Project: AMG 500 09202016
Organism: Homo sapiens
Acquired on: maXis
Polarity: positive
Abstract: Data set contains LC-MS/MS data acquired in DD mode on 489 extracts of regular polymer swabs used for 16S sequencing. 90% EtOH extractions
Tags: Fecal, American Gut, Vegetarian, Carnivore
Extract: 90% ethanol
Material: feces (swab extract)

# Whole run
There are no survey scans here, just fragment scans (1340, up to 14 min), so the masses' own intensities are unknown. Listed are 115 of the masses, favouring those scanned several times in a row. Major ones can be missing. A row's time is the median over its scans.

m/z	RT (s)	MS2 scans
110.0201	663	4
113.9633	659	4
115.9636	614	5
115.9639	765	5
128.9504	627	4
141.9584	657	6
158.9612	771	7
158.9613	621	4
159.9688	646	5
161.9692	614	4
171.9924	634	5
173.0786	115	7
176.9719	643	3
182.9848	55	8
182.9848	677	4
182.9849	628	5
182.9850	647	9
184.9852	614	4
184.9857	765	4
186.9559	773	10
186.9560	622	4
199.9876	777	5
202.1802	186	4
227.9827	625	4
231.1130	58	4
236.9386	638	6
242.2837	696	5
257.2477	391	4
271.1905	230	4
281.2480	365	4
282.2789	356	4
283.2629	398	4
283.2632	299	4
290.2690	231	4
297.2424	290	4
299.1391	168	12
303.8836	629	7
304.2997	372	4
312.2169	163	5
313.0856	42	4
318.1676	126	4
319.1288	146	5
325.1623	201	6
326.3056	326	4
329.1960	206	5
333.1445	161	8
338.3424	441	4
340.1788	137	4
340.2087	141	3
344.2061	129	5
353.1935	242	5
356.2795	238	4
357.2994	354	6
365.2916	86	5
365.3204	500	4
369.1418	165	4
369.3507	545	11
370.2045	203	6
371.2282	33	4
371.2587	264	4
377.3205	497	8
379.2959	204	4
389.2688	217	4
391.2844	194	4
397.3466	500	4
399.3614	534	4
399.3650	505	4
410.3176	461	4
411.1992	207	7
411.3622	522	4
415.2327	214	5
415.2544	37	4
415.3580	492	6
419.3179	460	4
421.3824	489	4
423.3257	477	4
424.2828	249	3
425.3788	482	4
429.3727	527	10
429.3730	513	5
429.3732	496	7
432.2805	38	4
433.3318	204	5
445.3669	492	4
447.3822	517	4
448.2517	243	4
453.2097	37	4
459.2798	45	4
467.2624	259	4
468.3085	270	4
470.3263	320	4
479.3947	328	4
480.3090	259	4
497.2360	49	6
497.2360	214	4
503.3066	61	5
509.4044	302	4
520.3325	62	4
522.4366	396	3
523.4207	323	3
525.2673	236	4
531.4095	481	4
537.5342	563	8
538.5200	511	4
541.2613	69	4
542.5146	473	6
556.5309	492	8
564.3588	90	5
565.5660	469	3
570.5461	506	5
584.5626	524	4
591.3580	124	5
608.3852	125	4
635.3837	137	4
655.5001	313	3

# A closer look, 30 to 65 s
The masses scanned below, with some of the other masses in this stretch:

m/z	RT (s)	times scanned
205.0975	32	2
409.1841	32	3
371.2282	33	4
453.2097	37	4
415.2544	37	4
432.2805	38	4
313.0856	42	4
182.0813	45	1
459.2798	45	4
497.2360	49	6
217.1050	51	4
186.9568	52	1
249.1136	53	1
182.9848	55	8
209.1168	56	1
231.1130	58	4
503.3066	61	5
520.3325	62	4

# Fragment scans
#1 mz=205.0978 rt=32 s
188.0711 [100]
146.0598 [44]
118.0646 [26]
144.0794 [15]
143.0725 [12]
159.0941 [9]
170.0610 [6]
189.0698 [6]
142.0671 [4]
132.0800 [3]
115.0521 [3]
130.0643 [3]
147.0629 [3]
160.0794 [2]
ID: C11H12N2O2, seen as [M+H]+. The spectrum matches Tryptophan, NC(Cc1c[nH]c2ccccc12)C(=O)O (MSI level 2). Could also be O=C(O)CNCc1c[nH]c2ccccc12. Belongs to Organoheterocyclic compounds / Indoles and derivatives.
Fragment ions:
- 118.0646: C8H8N+ loss of C3H5NO2
- 130.0643: C9H8N+ loss of C2H5NO2
- 132.0800: C9H10N+ loss of C2H3NO2
- 143.0725: C10H9N+•
- 146.0598: C9H8NO+ loss of C2H5NO
- 188.0711: C11H10NO2+ loss of NH3

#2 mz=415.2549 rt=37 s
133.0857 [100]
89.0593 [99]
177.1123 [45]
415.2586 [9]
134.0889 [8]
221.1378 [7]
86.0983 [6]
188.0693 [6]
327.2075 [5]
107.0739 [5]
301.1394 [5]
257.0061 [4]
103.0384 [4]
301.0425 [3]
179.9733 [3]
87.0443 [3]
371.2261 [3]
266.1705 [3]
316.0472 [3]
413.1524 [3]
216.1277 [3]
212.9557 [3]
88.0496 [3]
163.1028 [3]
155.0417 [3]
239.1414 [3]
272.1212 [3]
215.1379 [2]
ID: Formula C18H38O10, ion [M+H]+. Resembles Nonaethylene glycol (OCCOCCOCCOCCOCCOCCOCCOCCOCCO) but not peak for peak; possibly an isomer. Belongs to Organooxygen compounds.
Fragment ions:
- 87.0443: C4H7O2+
- 89.0593: C4H9O2+
- 133.0857: C6H13O3+
- 177.1123: C8H17O4+
- 221.1378: C10H21O5+
- 371.2261: C16H35O9+ loss of C2H4O

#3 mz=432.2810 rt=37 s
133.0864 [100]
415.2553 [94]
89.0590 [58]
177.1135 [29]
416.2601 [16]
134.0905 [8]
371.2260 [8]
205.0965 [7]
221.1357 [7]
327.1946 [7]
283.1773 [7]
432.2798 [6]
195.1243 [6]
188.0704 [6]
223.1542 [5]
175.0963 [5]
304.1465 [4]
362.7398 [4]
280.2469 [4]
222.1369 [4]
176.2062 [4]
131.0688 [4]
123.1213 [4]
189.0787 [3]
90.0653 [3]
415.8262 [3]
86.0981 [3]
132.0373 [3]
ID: Appears at about the same time as scan 2, and the two masses fit one molecule, C18H38O10, as [M+H]+ there and [M+NH4]+ here. So this ion is probably C18H42NO10+.
Fragment ions:
- 89.0590: C4H9O2+
- 133.0864: C6H13O3+
- 175.0963: C8H15O4+
- 177.1135: C11H15NO+•
- 188.0704: C11H10NO2+
- 223.1542: C10H23O5+
- 371.2260: C16H35O9+ loss of C2H7NO
- 432.2798: C18H42NO10+ (precursor)

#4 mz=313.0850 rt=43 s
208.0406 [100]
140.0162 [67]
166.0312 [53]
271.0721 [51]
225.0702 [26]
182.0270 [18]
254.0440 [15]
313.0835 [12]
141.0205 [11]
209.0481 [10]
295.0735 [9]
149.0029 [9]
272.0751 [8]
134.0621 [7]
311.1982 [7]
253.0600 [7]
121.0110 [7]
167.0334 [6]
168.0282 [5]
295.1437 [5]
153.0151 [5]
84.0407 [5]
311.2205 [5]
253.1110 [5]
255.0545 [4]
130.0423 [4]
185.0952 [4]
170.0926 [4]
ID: [M+H]+ of C13H16N2O5S, probably Acetaminophen mercapturate, CC(=O)Nc1ccc(O)c(SCC(NC(C)=O)C(=O)O)c1. (p = 0.71). Likely class: Carboxylic acids and derivatives.
Fragment ions:
- 121.0110: C7H5S+
- 140.0162: C6H6NOS+
- 166.0312: C8H8NOS+
- 168.0282: C7H6NO4+
- 182.0270: C8H8NO2S+ (piece *Sc1cc(NC(C)=O)ccc1O)
- 209.0481: C7H13O5S+
- 295.0735: C13H15N2O4S+ loss of H2O
- 313.0835: C13H17N2O5S+ (precursor)
Ranked candidates for C13H16N2O5S [M+H]+:
- Acetaminophen mercapturate, CC(=O)Nc1ccc(O)c(SCC(NC(C)=O)C(=O)O)c1 0.71
- other 0.29

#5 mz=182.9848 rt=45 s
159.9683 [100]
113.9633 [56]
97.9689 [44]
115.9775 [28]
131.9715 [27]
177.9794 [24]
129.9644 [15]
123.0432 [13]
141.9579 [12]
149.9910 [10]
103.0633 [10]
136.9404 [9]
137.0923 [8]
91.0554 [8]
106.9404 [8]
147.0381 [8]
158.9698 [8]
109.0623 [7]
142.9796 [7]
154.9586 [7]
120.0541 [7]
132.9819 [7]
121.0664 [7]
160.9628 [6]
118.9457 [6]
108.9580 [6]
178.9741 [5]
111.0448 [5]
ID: Likely inorganic or metal-containing ion. (p = 0.80)

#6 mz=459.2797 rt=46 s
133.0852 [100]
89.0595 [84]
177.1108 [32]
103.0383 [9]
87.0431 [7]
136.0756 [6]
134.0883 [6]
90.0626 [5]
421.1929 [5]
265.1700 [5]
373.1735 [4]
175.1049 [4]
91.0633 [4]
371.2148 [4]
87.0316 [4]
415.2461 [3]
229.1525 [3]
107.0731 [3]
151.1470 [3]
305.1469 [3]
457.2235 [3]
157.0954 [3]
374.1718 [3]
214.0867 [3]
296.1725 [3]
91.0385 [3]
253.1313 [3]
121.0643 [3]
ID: [M+H]+ of C20H42O11, probably decaethylene glycol, OCCOCCOCCOCCOCCOCCOCCOCCOCCOCCO. (p = 0.86). Likely class: Organooxygen compounds.
Fragment ions:
- 87.0431: C4H7O2+
- 89.0595: C4H9O2+ (piece *CCOCCO)
- 103.0383: C4H7O3+
- 133.0852: C6H13O3+ (piece *CCOCCOCCO)
- 177.1108: C8H17O4+ (piece *CCOCCOCCOCCO)
Ranked candidates for C20H42O11 [M+H]+:
- decaethylene glycol, OCCOCCOCCOCCOCCOCCOCCOCCOCCOCCO 0.86
- other 0.14

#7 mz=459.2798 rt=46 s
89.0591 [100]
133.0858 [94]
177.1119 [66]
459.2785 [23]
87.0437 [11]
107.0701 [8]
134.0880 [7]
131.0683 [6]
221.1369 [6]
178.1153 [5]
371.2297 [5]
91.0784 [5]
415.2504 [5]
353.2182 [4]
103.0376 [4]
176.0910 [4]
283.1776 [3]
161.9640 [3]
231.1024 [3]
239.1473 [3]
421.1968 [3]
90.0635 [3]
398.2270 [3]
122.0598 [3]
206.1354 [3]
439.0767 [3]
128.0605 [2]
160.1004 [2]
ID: [M+H]+ of C20H42O11. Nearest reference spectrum decaethylene glycol, O(CCOCCOCCO)CCOCCOCCOCCOCCOCCOCCO; the fit is partial, so an isomer is as likely. Class: Organic oxygen compounds > Organooxygen compounds.
Fragment ions:
- 87.0437: C4H7O2+
- 89.0591: C4H9O2+
- 107.0701: C4H11O3+
- 133.0858: C6H13O3+
- 177.1119: C8H17O4+
- 221.1369: C10H21O5+
- 239.1473: C10H23O6+
- 459.2785: C20H43O11+ (precursor)

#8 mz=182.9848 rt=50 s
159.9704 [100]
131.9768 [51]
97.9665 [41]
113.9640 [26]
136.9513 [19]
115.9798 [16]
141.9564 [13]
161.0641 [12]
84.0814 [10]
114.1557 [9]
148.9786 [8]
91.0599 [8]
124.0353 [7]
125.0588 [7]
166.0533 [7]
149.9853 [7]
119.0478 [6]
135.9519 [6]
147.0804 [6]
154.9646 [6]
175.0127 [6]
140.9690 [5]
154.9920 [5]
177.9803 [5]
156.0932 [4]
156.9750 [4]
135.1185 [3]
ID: Likely inorganic or metal-containing ion. (p = 0.80)

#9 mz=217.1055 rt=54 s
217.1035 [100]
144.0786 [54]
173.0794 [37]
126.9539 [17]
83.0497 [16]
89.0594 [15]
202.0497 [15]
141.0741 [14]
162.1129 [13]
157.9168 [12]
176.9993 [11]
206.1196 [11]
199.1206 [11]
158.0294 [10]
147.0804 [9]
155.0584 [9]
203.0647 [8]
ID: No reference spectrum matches. Formula: undetermined. Small ions: 89.0594 C4H9O2+. Often a marker: 89.0594 (polyethylene glycol unit); isomers are possible.

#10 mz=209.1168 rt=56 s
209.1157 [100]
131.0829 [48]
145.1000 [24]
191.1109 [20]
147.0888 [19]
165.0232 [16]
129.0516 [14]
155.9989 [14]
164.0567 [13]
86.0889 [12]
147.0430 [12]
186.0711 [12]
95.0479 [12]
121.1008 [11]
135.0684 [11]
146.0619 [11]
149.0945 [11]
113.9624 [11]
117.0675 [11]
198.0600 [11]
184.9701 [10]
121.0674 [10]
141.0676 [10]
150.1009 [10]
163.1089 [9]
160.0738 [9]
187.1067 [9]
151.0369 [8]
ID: Ion formula C12H17O3+; adduct and structure open. Much of the strong signal is not assigned to this ion.

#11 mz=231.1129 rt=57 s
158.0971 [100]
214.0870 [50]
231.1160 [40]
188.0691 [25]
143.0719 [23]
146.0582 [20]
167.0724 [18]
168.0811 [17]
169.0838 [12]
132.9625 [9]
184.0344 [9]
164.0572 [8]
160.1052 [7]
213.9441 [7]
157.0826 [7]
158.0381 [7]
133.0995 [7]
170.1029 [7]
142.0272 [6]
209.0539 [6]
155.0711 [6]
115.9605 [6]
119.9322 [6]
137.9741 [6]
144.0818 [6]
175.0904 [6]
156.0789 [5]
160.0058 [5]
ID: Ion formula C13H15N2O2+; adduct and structure open. A better scan would help confirm this.

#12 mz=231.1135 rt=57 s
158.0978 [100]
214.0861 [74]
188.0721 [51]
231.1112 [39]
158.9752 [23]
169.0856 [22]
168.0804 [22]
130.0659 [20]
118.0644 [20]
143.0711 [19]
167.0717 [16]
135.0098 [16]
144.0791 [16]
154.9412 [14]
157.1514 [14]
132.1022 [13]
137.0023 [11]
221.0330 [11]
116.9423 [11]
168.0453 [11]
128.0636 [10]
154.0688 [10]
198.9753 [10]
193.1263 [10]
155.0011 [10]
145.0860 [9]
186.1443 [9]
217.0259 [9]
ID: Ion formula C13H15N2O2+; adduct and structure open.

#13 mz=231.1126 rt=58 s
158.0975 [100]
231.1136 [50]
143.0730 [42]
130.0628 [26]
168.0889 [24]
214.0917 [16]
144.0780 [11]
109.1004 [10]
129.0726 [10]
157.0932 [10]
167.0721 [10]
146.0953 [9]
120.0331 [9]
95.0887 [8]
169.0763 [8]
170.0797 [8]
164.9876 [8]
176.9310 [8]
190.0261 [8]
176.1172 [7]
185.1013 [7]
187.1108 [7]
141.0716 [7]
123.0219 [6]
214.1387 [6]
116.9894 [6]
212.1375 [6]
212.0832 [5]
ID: Likely formula C13H14N2O2 ([M+H]+, ion C13H15N2O2+).

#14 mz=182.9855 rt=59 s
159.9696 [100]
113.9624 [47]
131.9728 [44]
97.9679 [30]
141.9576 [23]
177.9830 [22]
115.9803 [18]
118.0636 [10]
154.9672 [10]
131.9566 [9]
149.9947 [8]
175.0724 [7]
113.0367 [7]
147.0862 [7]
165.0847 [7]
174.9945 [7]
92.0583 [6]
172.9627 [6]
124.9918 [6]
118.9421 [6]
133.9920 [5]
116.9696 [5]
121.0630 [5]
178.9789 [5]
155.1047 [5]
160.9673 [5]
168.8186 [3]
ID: Likely inorganic or metal-containing ion. (p = 0.80)

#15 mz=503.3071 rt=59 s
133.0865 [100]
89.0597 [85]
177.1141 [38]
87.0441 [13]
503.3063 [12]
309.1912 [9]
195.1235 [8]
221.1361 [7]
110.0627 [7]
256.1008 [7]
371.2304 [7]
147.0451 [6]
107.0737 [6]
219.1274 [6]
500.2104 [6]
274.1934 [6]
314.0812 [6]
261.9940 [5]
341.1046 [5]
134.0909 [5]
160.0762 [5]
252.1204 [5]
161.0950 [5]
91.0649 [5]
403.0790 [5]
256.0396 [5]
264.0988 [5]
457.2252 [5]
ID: [M+H]+ of C22H46O12, probably undecaethylene glycol, OCCOCCOCCOCCOCCOCCOCCOCCOCCOCCOCCO. (p = 0.77). Likely class: Organooxygen compounds. A better scan would help confirm this.
Fragment ions:
- 87.0441: C4H7O2+
- 89.0597: C4H9O2+ (piece *CCOCCO)
- 133.0865: C6H13O3+ (piece *CCOCCOCCO)
- 161.0950: C11H13O+
- 309.1912: C14H29O7+ (piece *CCOCCOCCOCCOCCOCCOCCO)
- 503.3063: C22H47O12+ (precursor)
Ranked candidates for C22H46O12 [M+H]+:
- undecaethylene glycol, OCCOCCOCCOCCOCCOCCOCCOCCOCCOCCOCCO 0.77
- other 0.23

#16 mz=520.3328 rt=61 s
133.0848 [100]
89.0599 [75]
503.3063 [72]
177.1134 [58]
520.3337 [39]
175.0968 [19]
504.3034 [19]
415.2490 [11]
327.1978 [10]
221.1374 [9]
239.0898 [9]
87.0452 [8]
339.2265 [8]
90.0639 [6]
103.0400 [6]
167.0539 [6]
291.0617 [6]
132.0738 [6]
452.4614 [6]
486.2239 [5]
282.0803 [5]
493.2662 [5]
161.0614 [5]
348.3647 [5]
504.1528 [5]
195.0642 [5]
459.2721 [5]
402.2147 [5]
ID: Comes out with scan 15, and together they fit one molecule, C22H46O12, as [M+H]+ there and [M+NH4]+ here. [M+NH4]+ of C22H46O12, probably undecaethylene glycol, OCCOCCOCCOCCOCCOCCOCCOCCOCCOCCOCCO. A better scan would help confirm this. (p = 0.78).
Fragment ions:
- 89.0599: C4H9O2+ (piece *CCOCCO)
- 133.0848: C6H13O3+ (piece *CCOCCOCCO)
- 167.0539: C5H11O6+
- 175.0968: C8H15O4+
- 195.0642: C10H11O4+
- 221.1374: C10H21O5+ (piece *CCOCCOCCOCCOCCO)
- 239.0898: C12H15O5+
- 282.0803: C9H16NO9+
- 503.3063: C22H47O12+ loss of NH3
- 520.3337: C22H50NO12+ (precursor)
Ranked candidates for C22H46O12 [M+NH4]+:
- undecaethylene glycol, OCCOCCOCCOCCOCCOCCOCCOCCOCCOCCOCCO 0.78
- other 0.22

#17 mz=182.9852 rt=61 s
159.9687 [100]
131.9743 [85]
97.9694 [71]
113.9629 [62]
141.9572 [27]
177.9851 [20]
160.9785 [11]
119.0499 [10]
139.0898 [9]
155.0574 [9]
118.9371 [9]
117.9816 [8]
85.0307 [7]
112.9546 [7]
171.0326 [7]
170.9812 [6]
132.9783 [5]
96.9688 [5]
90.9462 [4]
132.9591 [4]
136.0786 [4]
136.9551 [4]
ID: Likely inorganic or metal-containing ion. (p = 0.80)

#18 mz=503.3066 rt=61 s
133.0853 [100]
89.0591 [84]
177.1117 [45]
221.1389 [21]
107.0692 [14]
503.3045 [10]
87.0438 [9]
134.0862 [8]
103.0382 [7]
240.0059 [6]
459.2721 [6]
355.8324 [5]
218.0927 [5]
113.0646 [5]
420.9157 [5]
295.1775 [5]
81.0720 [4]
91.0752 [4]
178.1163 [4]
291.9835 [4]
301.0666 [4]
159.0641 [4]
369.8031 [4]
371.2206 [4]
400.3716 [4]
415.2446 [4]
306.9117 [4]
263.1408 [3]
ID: C22H46O12, [M+H]+: undecaethylene glycol or an isomer (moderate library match). OCCOCCOCCOCCOCCOCCOCCOCCOCCOCCOCCO. Compound class: Organic oxygen compounds / Organooxygen compounds.
Fragment ions:
- 87.0438: C4H7O2+
- 89.0591: C4H9O2+
- 107.0692: C4H11O3+
- 133.0853: C6H13O3+
- 177.1117: C8H17O4+
- 221.1389: C10H21O5+
- 503.3045: C22H47O12+ (precursor)

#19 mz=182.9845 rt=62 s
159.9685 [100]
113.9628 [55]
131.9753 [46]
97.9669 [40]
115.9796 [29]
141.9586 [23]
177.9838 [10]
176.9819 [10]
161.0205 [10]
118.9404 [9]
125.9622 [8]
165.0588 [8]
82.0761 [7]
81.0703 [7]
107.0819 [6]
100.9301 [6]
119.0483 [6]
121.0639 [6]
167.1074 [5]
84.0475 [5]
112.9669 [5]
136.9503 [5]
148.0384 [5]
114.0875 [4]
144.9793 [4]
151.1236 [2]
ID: Likely inorganic or metal-containing ion. (p = 0.80)

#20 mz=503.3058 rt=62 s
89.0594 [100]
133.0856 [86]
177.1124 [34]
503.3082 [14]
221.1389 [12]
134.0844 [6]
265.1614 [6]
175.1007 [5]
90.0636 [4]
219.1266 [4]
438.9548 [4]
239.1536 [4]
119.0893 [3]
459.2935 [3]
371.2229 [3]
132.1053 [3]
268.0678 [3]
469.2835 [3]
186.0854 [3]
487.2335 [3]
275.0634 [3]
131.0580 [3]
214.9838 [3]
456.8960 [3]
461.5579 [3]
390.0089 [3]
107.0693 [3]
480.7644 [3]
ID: [M+H]+ of C22H46O12, probably undecaethylene glycol, OCCOCCOCCOCCOCCOCCOCCOCCOCCOCCOCCO. A better scan would help confirm this. (p = 0.78).
Fragment ions:
- 89.0594: C4H9O2+ (piece *CCOCCO)
- 133.0856: C6H13O3+ (piece *CCOCCOCCO)
- 177.1124: C8H17O4+ (piece *CCOCCOCCOCCO)
- 221.1389: C10H21O5+ (piece *CCOCCOCCOCCOCCO)
- 503.3082: C22H47O12+ (precursor)
Ranked candidates for C22H46O12 [M+H]+:
- undecaethylene glycol, OCCOCCOCCOCCOCCOCCOCCOCCOCCOCCOCCO 0.78
- other 0.22

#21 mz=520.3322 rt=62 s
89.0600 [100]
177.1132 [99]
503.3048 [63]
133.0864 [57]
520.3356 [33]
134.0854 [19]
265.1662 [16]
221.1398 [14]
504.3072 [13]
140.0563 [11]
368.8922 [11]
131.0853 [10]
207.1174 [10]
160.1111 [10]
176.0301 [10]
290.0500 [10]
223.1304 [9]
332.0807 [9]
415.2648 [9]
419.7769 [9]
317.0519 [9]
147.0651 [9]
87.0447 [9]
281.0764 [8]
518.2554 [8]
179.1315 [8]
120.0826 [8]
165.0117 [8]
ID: Comes out with scan 15, and together they fit one molecule, C22H46O12, as [M+H]+ there and [M+NH4]+ here. [M+NH4]+ of C22H46O12, probably undecaethylene glycol, OCCOCCOCCOCCOCCOCCOCCOCCOCCOCCOCCO. (p = 0.85). Likely class: Organooxygen compounds.
Fragment ions:
- 87.0447: C4H7O2+
- 89.0600: C4H9O2+ (piece *CCOCCO)
- 131.0853: C10H11+
- 133.0864: C6H13O3+ (piece *CCOCCOCCO)
- 147.0651: C6H11O4+
- 160.1111: C11H14N+
- 207.1174: C16H15+
- 221.1398: C13H19NO2+•
- 265.1662: C15H23NO3+•
- 503.3048: C22H47O12+ loss of NH3
- 520.3356: C22H50NO12+ (precursor)
Ranked candidates for C22H46O12 [M+NH4]+:
- undecaethylene glycol, OCCOCCOCCOCCOCCOCCOCCOCCOCCOCCOCCO 0.85
- CCOC(O)COCCOCCOCCOCCOCCOCCOCCOCCOCCO 0.06
- other 0.09

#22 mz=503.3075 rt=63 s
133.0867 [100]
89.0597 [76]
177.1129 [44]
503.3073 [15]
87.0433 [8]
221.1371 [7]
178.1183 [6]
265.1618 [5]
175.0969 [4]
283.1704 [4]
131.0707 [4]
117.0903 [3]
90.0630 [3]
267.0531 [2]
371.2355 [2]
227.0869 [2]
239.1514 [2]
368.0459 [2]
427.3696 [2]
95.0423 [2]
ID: undecaethylene glycol, C22H46O12, [M+H]+, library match (level 2). SMILES OCCOCCOCCOCCOCCOCCOCCOCCOCCOCCOCCO.
Fragment ions:
- 87.0433: C4H7O2+
- 89.0597: C4H9O2+ (piece *CCOCCO)
- 117.0903: C6H13O2+
- 131.0707: C6H11O3+
- 175.0969: C8H15O4+
- 221.1371: C10H21O5+ (piece *CCOCCOCCOCCOCCO)
- 503.3073: C22H47O12+ (precursor)

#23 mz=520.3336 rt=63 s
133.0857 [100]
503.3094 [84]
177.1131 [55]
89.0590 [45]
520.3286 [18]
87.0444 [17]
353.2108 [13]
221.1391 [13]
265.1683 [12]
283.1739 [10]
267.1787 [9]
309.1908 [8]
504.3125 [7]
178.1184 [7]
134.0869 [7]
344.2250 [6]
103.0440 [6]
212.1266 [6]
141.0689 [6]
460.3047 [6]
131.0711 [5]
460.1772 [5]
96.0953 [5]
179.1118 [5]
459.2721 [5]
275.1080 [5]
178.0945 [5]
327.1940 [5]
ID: Appears at about the same time as scan 15, and the two masses fit one molecule, C22H46O12, as [M+H]+ there and [M+NH4]+ here. The ion is then C22H50NO12+.

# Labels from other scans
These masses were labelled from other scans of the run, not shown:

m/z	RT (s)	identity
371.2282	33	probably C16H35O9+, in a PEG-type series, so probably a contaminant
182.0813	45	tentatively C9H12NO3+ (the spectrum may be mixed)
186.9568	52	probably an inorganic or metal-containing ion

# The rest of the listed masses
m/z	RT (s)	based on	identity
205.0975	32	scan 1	putatively Tryptophan or an isomer, C11H12N2O2 [M+H]+
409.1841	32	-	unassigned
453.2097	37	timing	probably [M+K]+ of the molecule that gives 415.2544 (tentatively Nonaethylene glycol or an isomer), usually a lab contaminant
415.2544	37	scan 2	tentatively Nonaethylene glycol or an isomer, C18H38O10 [M+H]+, usually a lab contaminant
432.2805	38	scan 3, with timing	probably [M+NH4]+ of the molecule that gives 415.2544 (tentatively Nonaethylene glycol or an isomer), usually a lab contaminant
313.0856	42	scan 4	likely Acetaminophen mercapturate, C13H16N2O5S [M+H]+
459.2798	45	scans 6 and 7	likely decaethylene glycol, C20H42O11 [M+H]+, usually a lab contaminant
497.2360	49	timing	probably [M+K]+ of the molecule that gives 459.2798 (likely decaethylene glycol), usually a lab contaminant
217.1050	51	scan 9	unassigned
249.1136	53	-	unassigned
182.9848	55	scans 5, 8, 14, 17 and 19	probably an inorganic or metal-containing ion
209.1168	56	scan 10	probably C12H17O3+ (the spectrum may be mixed)
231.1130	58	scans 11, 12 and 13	probably C13H14N2O2 [M+H]+
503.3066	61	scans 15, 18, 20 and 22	likely undecaethylene glycol, C22H46O12 [M+H]+, usually a lab contaminant
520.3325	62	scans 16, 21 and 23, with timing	probably [M+NH4]+ of the molecule that gives 503.3066 (likely undecaethylene glycol), usually a lab contaminant

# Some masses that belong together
- At 37 s, 3 masses probably come from one molecule, tentatively Nonaethylene glycol or an isomer (C18H38O10), usually a lab contaminant: 415.2544 [M+H]+, 432.2805 [M+NH4]+ and 453.2097 [M+K]+.
- At 45 s, 2 masses probably come from one molecule, likely decaethylene glycol (C20H42O11), usually a lab contaminant: 459.2798 [M+H]+ and 497.2360 [M+K]+.
- At 61 s, 2 masses probably come from one molecule, likely undecaethylene glycol (C22H46O12), usually a lab contaminant: 503.3066 [M+H]+ and 520.3325 [M+NH4]+.